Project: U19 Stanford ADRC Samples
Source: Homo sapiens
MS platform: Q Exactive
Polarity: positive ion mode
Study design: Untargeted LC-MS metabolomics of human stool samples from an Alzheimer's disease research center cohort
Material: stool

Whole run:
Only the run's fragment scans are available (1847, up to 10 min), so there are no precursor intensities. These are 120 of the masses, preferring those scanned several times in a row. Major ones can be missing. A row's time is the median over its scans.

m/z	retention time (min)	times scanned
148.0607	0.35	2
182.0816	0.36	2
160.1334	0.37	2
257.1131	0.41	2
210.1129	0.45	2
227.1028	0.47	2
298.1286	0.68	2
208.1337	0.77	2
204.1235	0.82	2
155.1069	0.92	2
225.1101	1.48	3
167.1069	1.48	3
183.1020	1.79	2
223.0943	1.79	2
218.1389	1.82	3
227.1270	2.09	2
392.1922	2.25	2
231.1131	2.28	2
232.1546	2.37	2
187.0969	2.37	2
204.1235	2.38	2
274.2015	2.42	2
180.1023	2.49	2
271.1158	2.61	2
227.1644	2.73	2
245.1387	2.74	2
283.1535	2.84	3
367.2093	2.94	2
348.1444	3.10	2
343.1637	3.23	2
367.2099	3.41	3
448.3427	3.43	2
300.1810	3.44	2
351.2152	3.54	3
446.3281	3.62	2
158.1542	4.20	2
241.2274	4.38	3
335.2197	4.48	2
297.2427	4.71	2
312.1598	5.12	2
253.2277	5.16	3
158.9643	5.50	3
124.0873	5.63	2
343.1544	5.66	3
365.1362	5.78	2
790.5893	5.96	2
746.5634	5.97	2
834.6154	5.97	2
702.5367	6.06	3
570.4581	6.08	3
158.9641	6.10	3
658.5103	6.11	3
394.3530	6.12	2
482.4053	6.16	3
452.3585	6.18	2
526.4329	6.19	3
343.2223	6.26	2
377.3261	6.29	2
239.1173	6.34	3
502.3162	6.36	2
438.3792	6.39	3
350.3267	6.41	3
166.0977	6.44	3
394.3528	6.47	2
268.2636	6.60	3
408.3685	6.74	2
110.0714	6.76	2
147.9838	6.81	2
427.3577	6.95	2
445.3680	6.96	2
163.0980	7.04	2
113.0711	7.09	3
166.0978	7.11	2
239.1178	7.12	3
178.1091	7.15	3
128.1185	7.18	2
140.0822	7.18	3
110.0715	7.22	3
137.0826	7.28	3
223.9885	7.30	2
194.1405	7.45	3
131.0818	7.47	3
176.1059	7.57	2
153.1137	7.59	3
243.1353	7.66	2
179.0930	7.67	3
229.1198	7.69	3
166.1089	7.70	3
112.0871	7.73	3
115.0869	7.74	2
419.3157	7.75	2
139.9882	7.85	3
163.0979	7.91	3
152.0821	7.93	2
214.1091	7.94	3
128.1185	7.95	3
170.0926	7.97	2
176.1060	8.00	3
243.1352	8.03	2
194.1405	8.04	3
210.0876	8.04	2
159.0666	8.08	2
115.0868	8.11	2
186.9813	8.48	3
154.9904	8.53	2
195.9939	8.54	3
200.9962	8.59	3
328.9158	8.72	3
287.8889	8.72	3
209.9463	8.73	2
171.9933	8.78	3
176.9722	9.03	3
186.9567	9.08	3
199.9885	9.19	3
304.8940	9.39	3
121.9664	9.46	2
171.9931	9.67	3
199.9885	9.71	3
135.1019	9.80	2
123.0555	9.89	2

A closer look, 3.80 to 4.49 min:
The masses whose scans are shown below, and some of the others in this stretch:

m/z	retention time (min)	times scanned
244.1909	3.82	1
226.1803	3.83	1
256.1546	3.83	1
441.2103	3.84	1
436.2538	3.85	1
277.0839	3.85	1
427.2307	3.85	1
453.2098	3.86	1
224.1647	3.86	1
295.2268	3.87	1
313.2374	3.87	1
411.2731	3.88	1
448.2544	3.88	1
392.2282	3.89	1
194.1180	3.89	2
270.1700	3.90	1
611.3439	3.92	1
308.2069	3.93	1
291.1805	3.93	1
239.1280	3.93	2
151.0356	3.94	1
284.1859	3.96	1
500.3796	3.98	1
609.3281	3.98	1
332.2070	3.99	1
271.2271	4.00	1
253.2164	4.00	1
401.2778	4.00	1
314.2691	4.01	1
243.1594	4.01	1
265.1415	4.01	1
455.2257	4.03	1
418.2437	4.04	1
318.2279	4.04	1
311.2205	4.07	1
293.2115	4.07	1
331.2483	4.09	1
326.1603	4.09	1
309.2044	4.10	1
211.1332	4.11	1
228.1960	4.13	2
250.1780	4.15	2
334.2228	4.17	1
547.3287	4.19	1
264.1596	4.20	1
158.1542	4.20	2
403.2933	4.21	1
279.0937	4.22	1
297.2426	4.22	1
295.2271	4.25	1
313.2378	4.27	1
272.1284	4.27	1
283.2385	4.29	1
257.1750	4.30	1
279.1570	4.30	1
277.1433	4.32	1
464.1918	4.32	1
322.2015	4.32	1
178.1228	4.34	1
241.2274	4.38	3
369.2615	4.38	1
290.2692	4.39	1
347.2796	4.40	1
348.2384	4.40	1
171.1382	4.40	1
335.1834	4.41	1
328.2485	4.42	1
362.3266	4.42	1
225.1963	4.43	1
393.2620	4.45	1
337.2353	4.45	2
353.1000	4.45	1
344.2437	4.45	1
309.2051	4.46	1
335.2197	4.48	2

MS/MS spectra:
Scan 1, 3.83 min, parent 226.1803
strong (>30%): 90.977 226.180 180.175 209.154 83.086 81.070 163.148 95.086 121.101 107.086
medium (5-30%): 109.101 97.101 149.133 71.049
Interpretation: Ion formula probably C13H24NO2+. Confidence 0.88.
Fragment ions:
- m/z 71.049 C4H7O+ (C9H17NO lost)
- m/z 81.070 C6H9+ (C7H15NO2 lost)
- m/z 83.086 C6H11+ (C7H13NO2 lost)
- m/z 95.086 C7H11+ (C6H13NO2 lost)
- m/z 97.101 C7H13+ (C6H11NO2 lost)
- m/z 107.086 C8H11+ (C5H13NO2 lost)
- m/z 109.101 C8H13+ (C5H11NO2 lost)
- m/z 121.101 C9H13+ (C4H11NO2 lost)
- m/z 149.133 C11H17+ (C2H7NO2 lost)
- m/z 163.148 C12H19+ (CH5NO2 lost)
- m/z 180.175 C12H22N+ (CH2O2 lost)
- m/z 209.154 C13H21O2+ (NH3 lost)
- m/z 226.180 precursor

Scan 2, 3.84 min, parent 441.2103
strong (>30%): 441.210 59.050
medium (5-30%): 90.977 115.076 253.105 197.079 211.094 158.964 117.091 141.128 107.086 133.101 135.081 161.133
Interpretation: Ion C20H34NaO9+, likely [M+Na]+ of C20H34O9; structure open. A better scan would help confirm this. Confidence 0.88.
Fragment ions:
- m/z 59.050 C3H7O+
- m/z 107.086 C8H11+
- m/z 115.076 C6H11O2+
- m/z 117.091 C6H13O2+
- m/z 133.101 C10H13+
- m/z 135.081 C9H11O+
- m/z 141.128 C9H17O+
- m/z 161.133 C12H17+
- m/z 197.079 C8H14NaO4+
- m/z 211.094 C9H16NaO4+
- m/z 253.105 C11H18NaO5+ (C9H16O4 lost)
- m/z 441.210 precursor

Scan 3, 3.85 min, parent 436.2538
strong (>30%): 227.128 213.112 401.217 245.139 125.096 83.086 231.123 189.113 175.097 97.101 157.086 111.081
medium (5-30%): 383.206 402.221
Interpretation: Appears at about the same time as scan 2, and the two masses fit one molecule, C20H34O9, as [M+Na]+ there and [M+NH4]+ here. So this ion is probably C20H38NO9+.
Fragment ions:
- m/z 83.086 C6H11+
- m/z 97.101 C7H13+
- m/z 111.081 C7H11O+
- m/z 125.096 C8H13O+
- m/z 157.086 C8H13O3+
- m/z 175.097 C8H15O4+
- m/z 189.113 C9H17O4+
- m/z 213.112 C11H17O4+
- m/z 227.128 C12H19O4+
- m/z 231.123 C11H19O5+
- m/z 245.139 C12H21O5+ (C8H17NO4 lost)
- m/z 383.206 C20H31O7+ (2 H2O + NH3 lost)
- m/z 401.217 C20H33O8+ (H2O + NH3 lost)

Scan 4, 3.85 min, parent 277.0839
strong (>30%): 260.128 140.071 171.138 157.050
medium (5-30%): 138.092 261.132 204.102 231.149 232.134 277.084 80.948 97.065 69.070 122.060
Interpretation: Composition C13H18KO4+; not identified further. Another ion of the same compound would help confirm this. Much of the strong signal is not assigned to this ion.

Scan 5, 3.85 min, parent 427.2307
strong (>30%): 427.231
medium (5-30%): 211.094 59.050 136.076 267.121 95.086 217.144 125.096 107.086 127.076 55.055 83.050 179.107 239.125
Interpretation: Ion formula probably C20H36NaO8+. Confidence 0.58.
Fragment ions:
- m/z 55.055 C4H7+
- m/z 59.050 C3H7O+
- m/z 83.050 C5H7O+
- m/z 95.086 C7H11+
- m/z 107.086 C8H11+
- m/z 125.096 C8H13O+
- m/z 127.076 C7H11O2+
- m/z 179.107 C11H15O2+
- m/z 211.094 C9H16NaO4+
- m/z 217.144 C11H21O4+
- m/z 239.125 C11H20NaO4+ (C9H16O4 lost)
- m/z 267.121 C12H20NaO5+ (C8H16O3 lost)
- m/z 427.231 precursor

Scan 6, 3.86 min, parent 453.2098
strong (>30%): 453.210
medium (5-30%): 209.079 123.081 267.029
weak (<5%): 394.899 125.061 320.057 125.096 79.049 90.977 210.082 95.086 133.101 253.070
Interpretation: Ion formula probably C21H34NaO9+.

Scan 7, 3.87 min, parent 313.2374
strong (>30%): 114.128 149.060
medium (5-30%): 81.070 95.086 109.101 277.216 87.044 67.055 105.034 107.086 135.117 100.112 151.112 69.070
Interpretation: Ion C18H33O4+, likely [M+H]+ of C18H32O4; structure open. Confidence 0.77.
Fragment ions:
- m/z 67.055 C5H7+
- m/z 69.070 C5H9+
- m/z 81.070 C6H9+
- m/z 87.044 C4H7O2+
- m/z 95.086 C7H11+
- m/z 105.034 C7H5O+
- m/z 107.086 C8H11+
- m/z 109.101 C8H13+
- m/z 135.117 C10H15+ (C8H18O4 lost)
- m/z 149.060 C9H9O2+
- m/z 151.112 C10H15O+ (C8H18O3 lost)
- m/z 277.216 C18H29O2+ (2 H2O lost)

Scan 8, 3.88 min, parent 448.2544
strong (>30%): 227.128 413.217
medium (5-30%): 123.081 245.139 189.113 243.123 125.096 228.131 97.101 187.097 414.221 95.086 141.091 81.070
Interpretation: Ion formula probably C21H38NO9+.
Fragment ions:
- m/z 81.070 C6H9+
- m/z 95.086 C7H11+
- m/z 97.101 C7H13+
- m/z 123.081 C8H11O+
- m/z 125.096 C8H13O+
- m/z 141.091 C8H13O2+
- m/z 187.097 C9H15O4+
- m/z 189.113 C9H17O4+
- m/z 227.128 C12H19O4+
- m/z 243.123 C12H19O5+
- m/z 245.139 C12H21O5+
- m/z 413.217 C21H33O8+ (H2O + NH3 lost)

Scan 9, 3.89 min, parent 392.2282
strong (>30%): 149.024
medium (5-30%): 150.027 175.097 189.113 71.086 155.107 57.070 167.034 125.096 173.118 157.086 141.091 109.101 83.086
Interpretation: Low-mass fragments fit 173.118 C9H17O3+, 157.086 C8H13O3+, 155.107 C9H15O2+, 141.091 C8H13O2+, 125.096 C8H13O+, 109.101 C8H13+, 83.086 C6H11+, 71.086 C5H11+, 57.070 C4H9+. No formula scored well. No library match.

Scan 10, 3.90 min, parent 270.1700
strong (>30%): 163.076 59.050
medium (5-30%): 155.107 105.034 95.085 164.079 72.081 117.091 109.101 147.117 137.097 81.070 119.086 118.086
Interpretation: Low-mass fragments fit 155.107 C9H15O2+, 147.117 C11H15+, 137.097 C9H13O+, 119.086 C9H11+, 118.086 C5H12NO2+, 117.091 C6H13O2+, 109.101 C8H13+, 95.085 C7H11+, 81.070 C6H9+, 72.081 C4H10N+, 59.050 C3H7O+. Formula candidates: C14H24NO4+ 0.45. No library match.

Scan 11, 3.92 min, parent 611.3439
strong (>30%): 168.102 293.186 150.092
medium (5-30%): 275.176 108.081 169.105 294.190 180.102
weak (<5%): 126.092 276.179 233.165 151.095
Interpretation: Ion formula probably C33H47N4O7+. Confidence 0.85. Class: Tetrapyrroles and derivatives.
Fragment ions:
- m/z 108.081 C7H10N+
- m/z 126.092 C7H12NO+
- m/z 150.092 C9H12NO+
- m/z 168.102 C9H14NO2+
- m/z 180.102 C10H14NO2+
- m/z 275.176 C16H23N2O2+
- m/z 293.186 C16H25N2O3+

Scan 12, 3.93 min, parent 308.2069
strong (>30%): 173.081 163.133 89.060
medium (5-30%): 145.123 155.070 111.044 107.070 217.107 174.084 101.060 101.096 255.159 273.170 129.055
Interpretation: Composition C14H30NO6+; not identified further. Confidence 1.00.
Fragment ions:
- m/z 89.060 C4H9O2+
- m/z 101.060 C5H9O2+
- m/z 101.096 C6H13O+
- m/z 107.070 C4H11O3+
- m/z 111.044 C6H7O2+
- m/z 129.055 C6H9O3+
- m/z 145.123 C8H17O2+ (C6H13NO4 lost)
- m/z 155.070 C8H11O3+
- m/z 163.133 C8H19O3+ (C6H11NO3 lost)
- m/z 255.159 C14H23O4+ (2 H2O + NH3 lost)
- m/z 273.170 C14H25O5+ (H2O + NH3 lost)

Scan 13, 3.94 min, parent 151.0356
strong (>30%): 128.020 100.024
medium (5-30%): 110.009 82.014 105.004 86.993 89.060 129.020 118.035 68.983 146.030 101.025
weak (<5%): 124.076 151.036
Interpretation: Probably not a sample metabolite as such: magnesium adduct ion, MgC5H7N2O2+. Confidence 0.79.

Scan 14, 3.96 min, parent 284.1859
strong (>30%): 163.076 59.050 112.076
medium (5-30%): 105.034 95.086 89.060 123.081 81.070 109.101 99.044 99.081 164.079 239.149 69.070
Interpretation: Ion formula probably C15H26NO4+. Confidence 0.84.
Fragment ions:
- m/z 59.050 C3H7O+
- m/z 69.070 C5H9+
- m/z 81.070 C6H9+
- m/z 95.086 C7H11+ (C8H15NO4 lost)
- m/z 99.044 C5H7O2+ (C10H19NO2 lost)
- m/z 99.081 C6H11O+ (C9H15NO3 lost)
- m/z 105.034 C7H5O+
- m/z 109.101 C8H13+ (C7H13NO4 lost)
- m/z 112.076 C6H10NO+ (C9H16O3 lost)
- m/z 123.081 C8H11O+ (C7H15NO3 lost)

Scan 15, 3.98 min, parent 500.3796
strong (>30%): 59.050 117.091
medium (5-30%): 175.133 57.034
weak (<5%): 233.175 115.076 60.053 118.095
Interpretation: Likely PPG (8), CC(O)COC(C)COC(C)COC(C)COC(C)COC(C)COC(C)COC(C)CO (C24H50O9, [M+NH4]+). Confidence 0.72. Class: Organooxygen compounds.
Structure candidates for C24H50O9 [M+NH4]+, most likely first:
- PPG (8), CC(O)COC(C)COC(C)COC(C)COC(C)COC(C)COC(C)COC(C)CO (72%)
- CC(O)COC(C)COC(C)COC(C)COCC(C)OCC(C)OCC(C)OCC(C)O (6%)
- none of these (22%)
Fragment ions:
- m/z 57.034 C3H5O+
- m/z 59.050 C3H7O+
- m/z 117.091 C6H13O2+
- m/z 175.133 C9H19O3+

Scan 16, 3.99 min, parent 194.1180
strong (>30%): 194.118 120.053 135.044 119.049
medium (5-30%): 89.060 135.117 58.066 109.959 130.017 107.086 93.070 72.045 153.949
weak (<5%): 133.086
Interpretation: Ion C11H16NO2+, likely [M+H]+ of C11H15NO2; structure open. A better scan would help confirm this. Confidence 0.75.
Fragment ions:
- m/z 58.066 C3H8N+ (C8H8O2 lost)
- m/z 72.045 C3H6NO+ (C8H10O lost)
- m/z 93.070 C7H9+ (C4H7NO2 lost)
- m/z 107.086 C8H11+ (C3H5NO2 lost)
- m/z 119.049 C8H7O+ (C3H9NO lost)
- m/z 135.044 C8H7O2+ (C3H9N lost)
- m/z 135.117 C10H15+ (CHNO2 lost)
- m/z 194.118 precursor

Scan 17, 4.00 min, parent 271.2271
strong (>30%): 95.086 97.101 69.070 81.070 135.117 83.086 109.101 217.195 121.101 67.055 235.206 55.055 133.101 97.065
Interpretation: Composition C16H31O3+; not identified further. Confidence 1.00. Class: Fatty Acyls.
Fragment ions:
- m/z 55.055 C4H7+
- m/z 67.055 C5H7+
- m/z 69.070 C5H9+
- m/z 81.070 C6H9+ (C10H22O3 lost)
- m/z 83.086 C6H11+ (C10H20O3 lost)
- m/z 95.086 C7H11+ (C9H20O3 lost)
- m/z 97.065 C6H9O+ (C10H22O2 lost)
- m/z 97.101 C7H13+ (C9H18O3 lost)
- m/z 109.101 C8H13+ (C8H18O3 lost)
- m/z 121.101 C9H13+
- m/z 133.101 C10H13+
- m/z 135.117 C10H15+
- m/z 217.195 C16H25+ (3 H2O lost)
- m/z 235.206 C16H27O+ (2 H2O lost)

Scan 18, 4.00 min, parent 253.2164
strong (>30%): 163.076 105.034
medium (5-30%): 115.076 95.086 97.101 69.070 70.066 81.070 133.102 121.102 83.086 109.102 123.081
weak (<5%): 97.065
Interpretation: Composition C16H29O2+; not identified further. Much of the strong signal is not assigned to this ion.

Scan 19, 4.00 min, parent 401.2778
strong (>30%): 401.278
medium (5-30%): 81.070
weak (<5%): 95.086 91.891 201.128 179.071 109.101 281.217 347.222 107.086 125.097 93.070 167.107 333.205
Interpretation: Ion C22H38N2NaO3+, likely [M+Na]+ of C22H38N2O3; structure open. Another ion of the same compound would help confirm this. Confidence 0.79.
Fragment ions:
- m/z 81.070 C6H9+
- m/z 93.070 C7H9+
- m/z 95.086 C7H11+
- m/z 107.086 C8H11+
- m/z 109.101 C8H13+
- m/z 125.097 C8H13O+
- m/z 167.107 C10H15O2+
- m/z 179.071 C10H11O3+
- m/z 201.128 C14H17O+
- m/z 401.278 precursor

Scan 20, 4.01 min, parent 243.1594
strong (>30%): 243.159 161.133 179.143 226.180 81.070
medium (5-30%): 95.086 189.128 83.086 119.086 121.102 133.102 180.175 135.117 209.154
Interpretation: Tentatively the lipid FA 13:2;O2 (C13H22O4, [M+H]+). Confidence 0.64.
Fragment ions:
- m/z 81.070 C6H9+ (C7H14O4 lost)
- m/z 83.086 C6H11+ (C7H12O4 lost)
- m/z 95.086 C7H11+ (C6H12O4 lost)
- m/z 119.086 C9H11+
- m/z 121.102 C9H13+ (C4H10O4 lost)
- m/z 133.102 C10H13+
- m/z 135.117 C10H15+ (C3H8O4 lost)
- m/z 161.133 C12H17+
- m/z 179.143 C12H19O+ (CH2O2 + H2O lost)
- m/z 189.128 C13H17O+ (3 H2O lost)
- m/z 243.159 precursor

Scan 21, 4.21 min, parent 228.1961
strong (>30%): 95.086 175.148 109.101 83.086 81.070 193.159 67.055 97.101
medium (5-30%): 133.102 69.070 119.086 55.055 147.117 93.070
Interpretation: Composition C13H26NO2+; not identified further. Confidence 1.00. Class: Fatty Acyls.
Fragment ions:
- m/z 55.055 C4H7+ (C9H19NO2 lost)
- m/z 67.055 C5H7+ (C8H19NO2 lost)
- m/z 69.070 C5H9+ (C8H17NO2 lost)
- m/z 81.070 C6H9+ (C7H17NO2 lost)
- m/z 83.086 C6H11+ (C7H15NO2 lost)
- m/z 93.070 C7H9+
- m/z 95.086 C7H11+ (C6H15NO2 lost)
- m/z 97.101 C7H13+ (C6H13NO2 lost)
- m/z 109.101 C8H13+ (C5H13NO2 lost)
- m/z 119.086 C9H11+
- m/z 133.102 C10H13+
- m/z 147.117 C11H15+
- m/z 175.148 C13H19+ (2 H2O + NH3 lost)
- m/z 193.159 C13H21O+ (H2O + NH3 lost)

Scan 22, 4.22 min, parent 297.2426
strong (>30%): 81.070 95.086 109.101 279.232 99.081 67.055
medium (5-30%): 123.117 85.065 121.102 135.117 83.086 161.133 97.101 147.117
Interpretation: Composition C18H33O3+; not identified further. Confidence 1.00.
Fragment ions:
- m/z 67.055 C5H7+
- m/z 81.070 C6H9+
- m/z 83.086 C6H11+
- m/z 85.065 C5H9O+
- m/z 95.086 C7H11+
- m/z 97.101 C7H13+
- m/z 99.081 C6H11O+ (C12H22O2 lost)
- m/z 109.101 C8H13+ (C10H20O3 lost)
- m/z 121.102 C9H13+ (C9H20O3 lost)
- m/z 123.117 C9H15+ (C9H18O3 lost)
- m/z 135.117 C10H15+ (C8H18O3 lost)
- m/z 147.117 C11H15+
- m/z 161.133 C12H17+
- m/z 279.232 C18H31O2+ (H2O lost)

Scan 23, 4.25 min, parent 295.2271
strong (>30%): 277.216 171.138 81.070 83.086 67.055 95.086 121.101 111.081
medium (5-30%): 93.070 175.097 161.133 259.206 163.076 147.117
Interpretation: Composition C18H31O3+; not identified further. Confidence 1.00.
Fragment ions:
- m/z 67.055 C5H7+
- m/z 81.070 C6H9+
- m/z 83.086 C6H11+
- m/z 93.070 C7H9+
- m/z 95.086 C7H11+
- m/z 111.081 C7H11O+ (C11H20O2 lost)
- m/z 121.101 C9H13+ (C9H18O3 lost)
- m/z 147.117 C11H15+ (C7H16O3 lost)
- m/z 161.133 C12H17+ (C6H14O3 lost)
- m/z 171.138 C10H19O2+ (C8H12O lost)
- m/z 259.206 C18H27O+ (2 H2O lost)
- m/z 277.216 C18H29O2+ (H2O lost)

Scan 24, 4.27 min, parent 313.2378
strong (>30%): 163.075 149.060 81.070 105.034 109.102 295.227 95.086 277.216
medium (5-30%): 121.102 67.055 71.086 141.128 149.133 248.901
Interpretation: Probably FA 18:2;O2, C18H32O4, as [M+H]+. Confidence 0.80.
Fragment ions:
- m/z 67.055 C5H7+
- m/z 71.086 C5H11+
- m/z 81.070 C6H9+
- m/z 95.086 C7H11+
- m/z 105.034 C7H5O+
- m/z 109.102 C8H13+
- m/z 121.102 C9H13+ (C9H20O4 lost)
- m/z 141.128 C9H17O+ (C9H16O3 lost)
- m/z 149.060 C9H9O2+
- m/z 149.133 C11H17+ (C7H16O4 lost)
- m/z 163.075 C10H11O2+
- m/z 277.216 C18H29O2+ (2 H2O lost)
- m/z 295.227 C18H31O3+ (H2O lost)

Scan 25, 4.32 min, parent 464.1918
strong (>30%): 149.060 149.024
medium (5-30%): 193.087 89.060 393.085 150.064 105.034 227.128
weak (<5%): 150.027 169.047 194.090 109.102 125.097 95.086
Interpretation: Ion C23H30NO9+, likely [M+NH4]+ of C23H26O9; structure open. Confidence 0.97. Class: Benzene and substituted derivatives.
Structure candidates for C23H26O9 [M+NH4]+, most likely first:
- O=C(OCCOCCOC(=O)c1ccccc1C(=O)OCCOCCO)c1ccccc1 (in silico) (23%)
- none of these (77%)
Fragment ions:
- m/z 89.060 C4H9O2+
- m/z 105.034 C7H5O+
- m/z 109.102 C8H13+
- m/z 149.024 C8H5O3+
- m/z 149.060 C9H9O2+
- m/z 193.087 C11H13O3+
- m/z 227.128 C12H19O4+

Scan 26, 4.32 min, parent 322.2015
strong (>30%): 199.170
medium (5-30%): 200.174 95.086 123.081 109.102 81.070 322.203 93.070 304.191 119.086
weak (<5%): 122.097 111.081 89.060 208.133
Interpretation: Composition C18H28NO4+; not identified further. Confidence 0.96.
Fragment ions:
- m/z 81.070 C6H9+
- m/z 93.070 C7H9+
- m/z 95.086 C7H11+
- m/z 109.102 C8H13+
- m/z 111.081 C7H11O+
- m/z 119.086 C9H11+
- m/z 122.097 C8H12N+
- m/z 123.081 C8H11O+ (C10H17NO3 lost)
- m/z 199.170 C12H23O2+ (C6H5NO2 lost)
- m/z 208.133 C12H18NO2+ (C6H10O2 lost)
- m/z 304.191 C18H26NO3+ (H2O lost)
- m/z 322.203 precursor

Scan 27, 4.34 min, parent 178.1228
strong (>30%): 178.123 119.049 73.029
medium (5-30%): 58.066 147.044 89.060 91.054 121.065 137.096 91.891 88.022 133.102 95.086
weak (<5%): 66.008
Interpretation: Composition C11H16NO+; not identified further. Confidence 1.00.
Structure candidates for C11H16NO [M]+, most likely first:
- trimethyl(phenacyl)azanium, C[N+](C)(C)CC(=O)c1ccccc1 (26%)
- (2-formylphenyl)methyl-trimethylazanium, C[N+](C)(C)Cc1ccccc1C=O (20%)
- (3-formylphenyl)methyl-trimethylazanium, C[N+](C)(C)Cc1cccc(C=O)c1 (13%)
- [(E)-2-(4-hydroxyphenyl)ethenyl]-trimethylazanium, C[N+](C)(C)C=Cc1ccc(O)cc1 (12%)
- (4-formylphenyl)methyl-trimethylazanium, C[N+](C)(C)Cc1ccc(C=O)cc1 (5%)
- none of these (24%)
Fragment ions:
- m/z 58.066 C3H8N+ (C8H8O lost)
- m/z 91.054 C7H7+ (C4H9NO lost)
- m/z 95.086 C7H11+ (C4H5NO lost)
- m/z 119.049 C8H7O+ (C3H9N lost)
- m/z 121.065 C8H9O+ (C3H7N lost)
- m/z 133.102 C10H13+ (CH3NO lost)
- m/z 137.096 C9H13O+ (C2H3N lost)
- m/z 178.123 precursor

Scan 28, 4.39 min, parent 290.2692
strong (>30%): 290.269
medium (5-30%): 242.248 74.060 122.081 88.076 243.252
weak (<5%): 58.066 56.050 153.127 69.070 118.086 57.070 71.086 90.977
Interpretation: Composition C16H36NO3+; not identified further. Confidence 0.99.
Fragment ions:
- m/z 56.050 C3H6N+
- m/z 57.070 C4H9+
- m/z 58.066 C3H8N+
- m/z 69.070 C5H9+
- m/z 71.086 C5H11+
- m/z 74.060 C3H8NO+
- m/z 88.076 C4H10NO+
- m/z 118.086 C5H12NO2+ (C11H24O lost)
- m/z 122.081 C4H12NO3+ (C12H24 lost)
- m/z 153.127 C10H17O+
- m/z 242.248 C15H32NO+ (CH4O2 lost)
- m/z 290.269 precursor

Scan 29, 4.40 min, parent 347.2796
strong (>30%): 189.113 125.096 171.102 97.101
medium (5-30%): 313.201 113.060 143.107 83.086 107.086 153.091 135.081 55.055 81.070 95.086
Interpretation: Ion C19H39O5+, likely [M+H]+ of C19H38O5; structure open. Confidence 0.80.
Fragment ions:
- m/z 55.055 C4H7+
- m/z 81.070 C6H9+
- m/z 83.086 C6H11+
- m/z 95.086 C7H11+
- m/z 97.101 C7H13+
- m/z 107.086 C8H11+
- m/z 113.060 C6H9O2+
- m/z 125.096 C8H13O+
- m/z 135.081 C9H11O+
- m/z 143.107 C8H15O2+
- m/z 153.091 C9H13O2+
- m/z 171.102 C9H15O3+
- m/z 189.113 C9H17O4+ (C10H22O lost)

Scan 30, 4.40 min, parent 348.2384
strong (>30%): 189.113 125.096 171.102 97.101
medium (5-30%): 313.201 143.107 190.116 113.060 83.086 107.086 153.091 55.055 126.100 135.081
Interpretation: Ion C17H34NO6+, likely [M+NH4]+ of C17H30O6; structure open. Confidence 0.97.
Fragment ions:
- m/z 55.055 C4H7+
- m/z 83.086 C6H11+
- m/z 97.101 C7H13+
- m/z 107.086 C8H11+
- m/z 113.060 C6H9O2+
- m/z 125.096 C8H13O+
- m/z 135.081 C9H11O+
- m/z 143.107 C8H15O2+
- m/z 153.091 C9H13O2+
- m/z 171.102 C9H15O3+ (C8H19NO3 lost)
- m/z 189.113 C9H17O4+ (C8H17NO2 lost)
- m/z 313.201 C17H29O5+ (H2O + NH3 lost)

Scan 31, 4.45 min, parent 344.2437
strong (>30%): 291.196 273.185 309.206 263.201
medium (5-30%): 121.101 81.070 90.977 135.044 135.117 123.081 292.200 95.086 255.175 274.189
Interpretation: Ion C18H34NO5+, likely [M+NH4]+ of C18H30O5; structure open. Confidence 0.94.
Fragment ions:
- m/z 81.070 C6H9+
- m/z 95.086 C7H11+
- m/z 121.101 C9H13+
- m/z 123.081 C8H11O+
- m/z 135.044 C8H7O2+
- m/z 135.117 C10H15+
- m/z 255.175 C18H23O+
- m/z 263.201 C17H27O2+
- m/z 273.185 C18H25O2+
- m/z 291.196 C18H27O3+ (2 H2O + NH3 lost)
- m/z 309.206 C18H29O4+ (H2O + NH3 lost)

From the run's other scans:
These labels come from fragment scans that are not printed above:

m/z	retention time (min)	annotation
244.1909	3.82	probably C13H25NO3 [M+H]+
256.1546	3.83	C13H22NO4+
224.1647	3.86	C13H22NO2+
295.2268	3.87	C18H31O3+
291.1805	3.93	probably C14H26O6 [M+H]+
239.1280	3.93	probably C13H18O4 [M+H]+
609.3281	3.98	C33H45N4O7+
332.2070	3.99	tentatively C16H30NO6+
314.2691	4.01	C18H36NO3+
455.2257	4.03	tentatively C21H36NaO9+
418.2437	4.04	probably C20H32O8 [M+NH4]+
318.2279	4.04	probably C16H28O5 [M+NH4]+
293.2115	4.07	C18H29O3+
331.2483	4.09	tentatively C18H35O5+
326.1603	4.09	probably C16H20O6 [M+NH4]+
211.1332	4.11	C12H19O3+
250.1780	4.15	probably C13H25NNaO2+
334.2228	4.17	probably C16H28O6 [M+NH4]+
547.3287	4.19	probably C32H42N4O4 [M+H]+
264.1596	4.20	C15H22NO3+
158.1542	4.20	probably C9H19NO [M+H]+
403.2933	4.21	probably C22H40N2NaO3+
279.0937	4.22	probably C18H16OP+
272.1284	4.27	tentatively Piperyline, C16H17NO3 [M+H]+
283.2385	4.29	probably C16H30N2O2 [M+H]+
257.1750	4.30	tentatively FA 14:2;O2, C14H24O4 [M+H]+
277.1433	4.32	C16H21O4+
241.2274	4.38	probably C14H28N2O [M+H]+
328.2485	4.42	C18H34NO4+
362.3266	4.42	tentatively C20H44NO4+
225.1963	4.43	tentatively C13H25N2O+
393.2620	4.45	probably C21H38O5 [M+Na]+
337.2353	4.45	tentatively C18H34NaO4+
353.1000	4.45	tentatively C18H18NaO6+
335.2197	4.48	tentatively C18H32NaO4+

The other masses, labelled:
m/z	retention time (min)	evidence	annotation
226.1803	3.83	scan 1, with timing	probably [M+H-H2O]+ of the molecule that gives 244.1909 (C13H25NO3)
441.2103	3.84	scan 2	probably C20H34O9 [M+Na]+
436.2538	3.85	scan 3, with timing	probably [M+NH4]+ of the molecule that gives 441.2103 (C20H34O9)
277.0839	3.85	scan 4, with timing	probably [M+K]+ of the molecule that gives 239.1280 (C13H18O4)
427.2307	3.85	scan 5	tentatively C20H36NaO8+
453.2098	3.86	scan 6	tentatively C21H34NaO9+
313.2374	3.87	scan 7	probably C18H32O4 [M+H]+
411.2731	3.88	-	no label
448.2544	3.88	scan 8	tentatively C21H38NO9+
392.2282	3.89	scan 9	no label
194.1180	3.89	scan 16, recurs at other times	probably C11H15NO2 [M+H]+ (perhaps background, or a peak's tail)
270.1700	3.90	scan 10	no label
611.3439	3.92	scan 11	tentatively C33H47N4O7+
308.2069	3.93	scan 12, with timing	probably [M+NH4]+ of the molecule that gives 291.1805 (C14H26O6)
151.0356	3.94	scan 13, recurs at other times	probably a magnesium adduct ion (perhaps background, or a peak's tail)
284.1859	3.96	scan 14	tentatively C15H26NO4+
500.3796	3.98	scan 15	likely PPG (8), C24H50O9 [M+NH4]+, usually a lab contaminant
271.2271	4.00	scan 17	C16H31O3+
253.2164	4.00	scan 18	probably C16H29O2+ (the spectrum may be mixed)
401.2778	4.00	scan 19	probably C22H38N2O3 [M+Na]+
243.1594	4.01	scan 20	tentatively FA 13:2;O2, C13H22O4 [M+H]+
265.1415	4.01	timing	probably [M+Na]+ of the molecule that gives 243.1594 (tentatively FA 13:2;O2)
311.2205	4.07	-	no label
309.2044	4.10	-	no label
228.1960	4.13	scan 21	C13H26NO2+
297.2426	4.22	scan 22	C18H33O3+
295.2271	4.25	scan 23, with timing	probably [M+H-H2O]+ of the molecule that gives 313.2378 (likely FA 18:2;O2)
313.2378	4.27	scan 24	likely FA 18:2;O2, C18H32O4 [M+H]+
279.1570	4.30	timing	probably [M+Na]+ of the molecule that gives 257.1750 (tentatively FA 14:2;O2)
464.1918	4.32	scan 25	probably C23H26O9 [M+NH4]+
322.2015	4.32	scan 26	C18H28NO4+
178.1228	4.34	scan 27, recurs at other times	C11H16NO+ (perhaps background, or a peak's tail)
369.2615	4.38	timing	probably [M+Na]+ of the molecule that gives 347.2796 (C19H38O5)
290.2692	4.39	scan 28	C16H36NO3+
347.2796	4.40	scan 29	probably C19H38O5 [M+H]+
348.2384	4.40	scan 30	probably C17H30O6 [M+NH4]+
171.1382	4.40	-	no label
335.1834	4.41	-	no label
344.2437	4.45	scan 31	probably C18H30O5 [M+NH4]+
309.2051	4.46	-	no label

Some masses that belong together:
- At 3.82 min, 2 masses probably come from one molecule, C13H25NO3: 244.1909 [M+H]+ and 226.1803 [M+H-H2O]+.
- At 3.84 min, 2 masses probably come from one molecule, C20H34O9: 441.2103 [M+Na]+ and 436.2538 [M+NH4]+.
- At 3.93 min, 2 masses probably come from one molecule, C14H26O6: 291.1805 [M+H]+ and 308.2069 [M+NH4]+.
- At 3.93 min, 2 masses probably come from one molecule, C13H18O4: 239.1280 [M+H]+ and 277.0839 [M+K]+.
- At 4.01 min, 2 masses probably come from one molecule, tentatively FA 13:2;O2 (C13H22O4): 243.1594 [M+H]+ and 265.1415 [M+Na]+.
- At 4.27 min, 2 masses probably come from one molecule, likely FA 18:2;O2 (C18H32O4): 313.2378 [M+H]+ and 295.2271 [M+H-H2O]+.
- At 4.30 min, 2 masses probably come from one molecule, tentatively FA 14:2;O2 (C14H24O4): 257.1750 [M+H]+ and 279.1570 [M+Na]+.
- At 4.40 min, 2 masses probably come from one molecule, C19H38O5: 347.2796 [M+H]+ and 369.2615 [M+Na]+.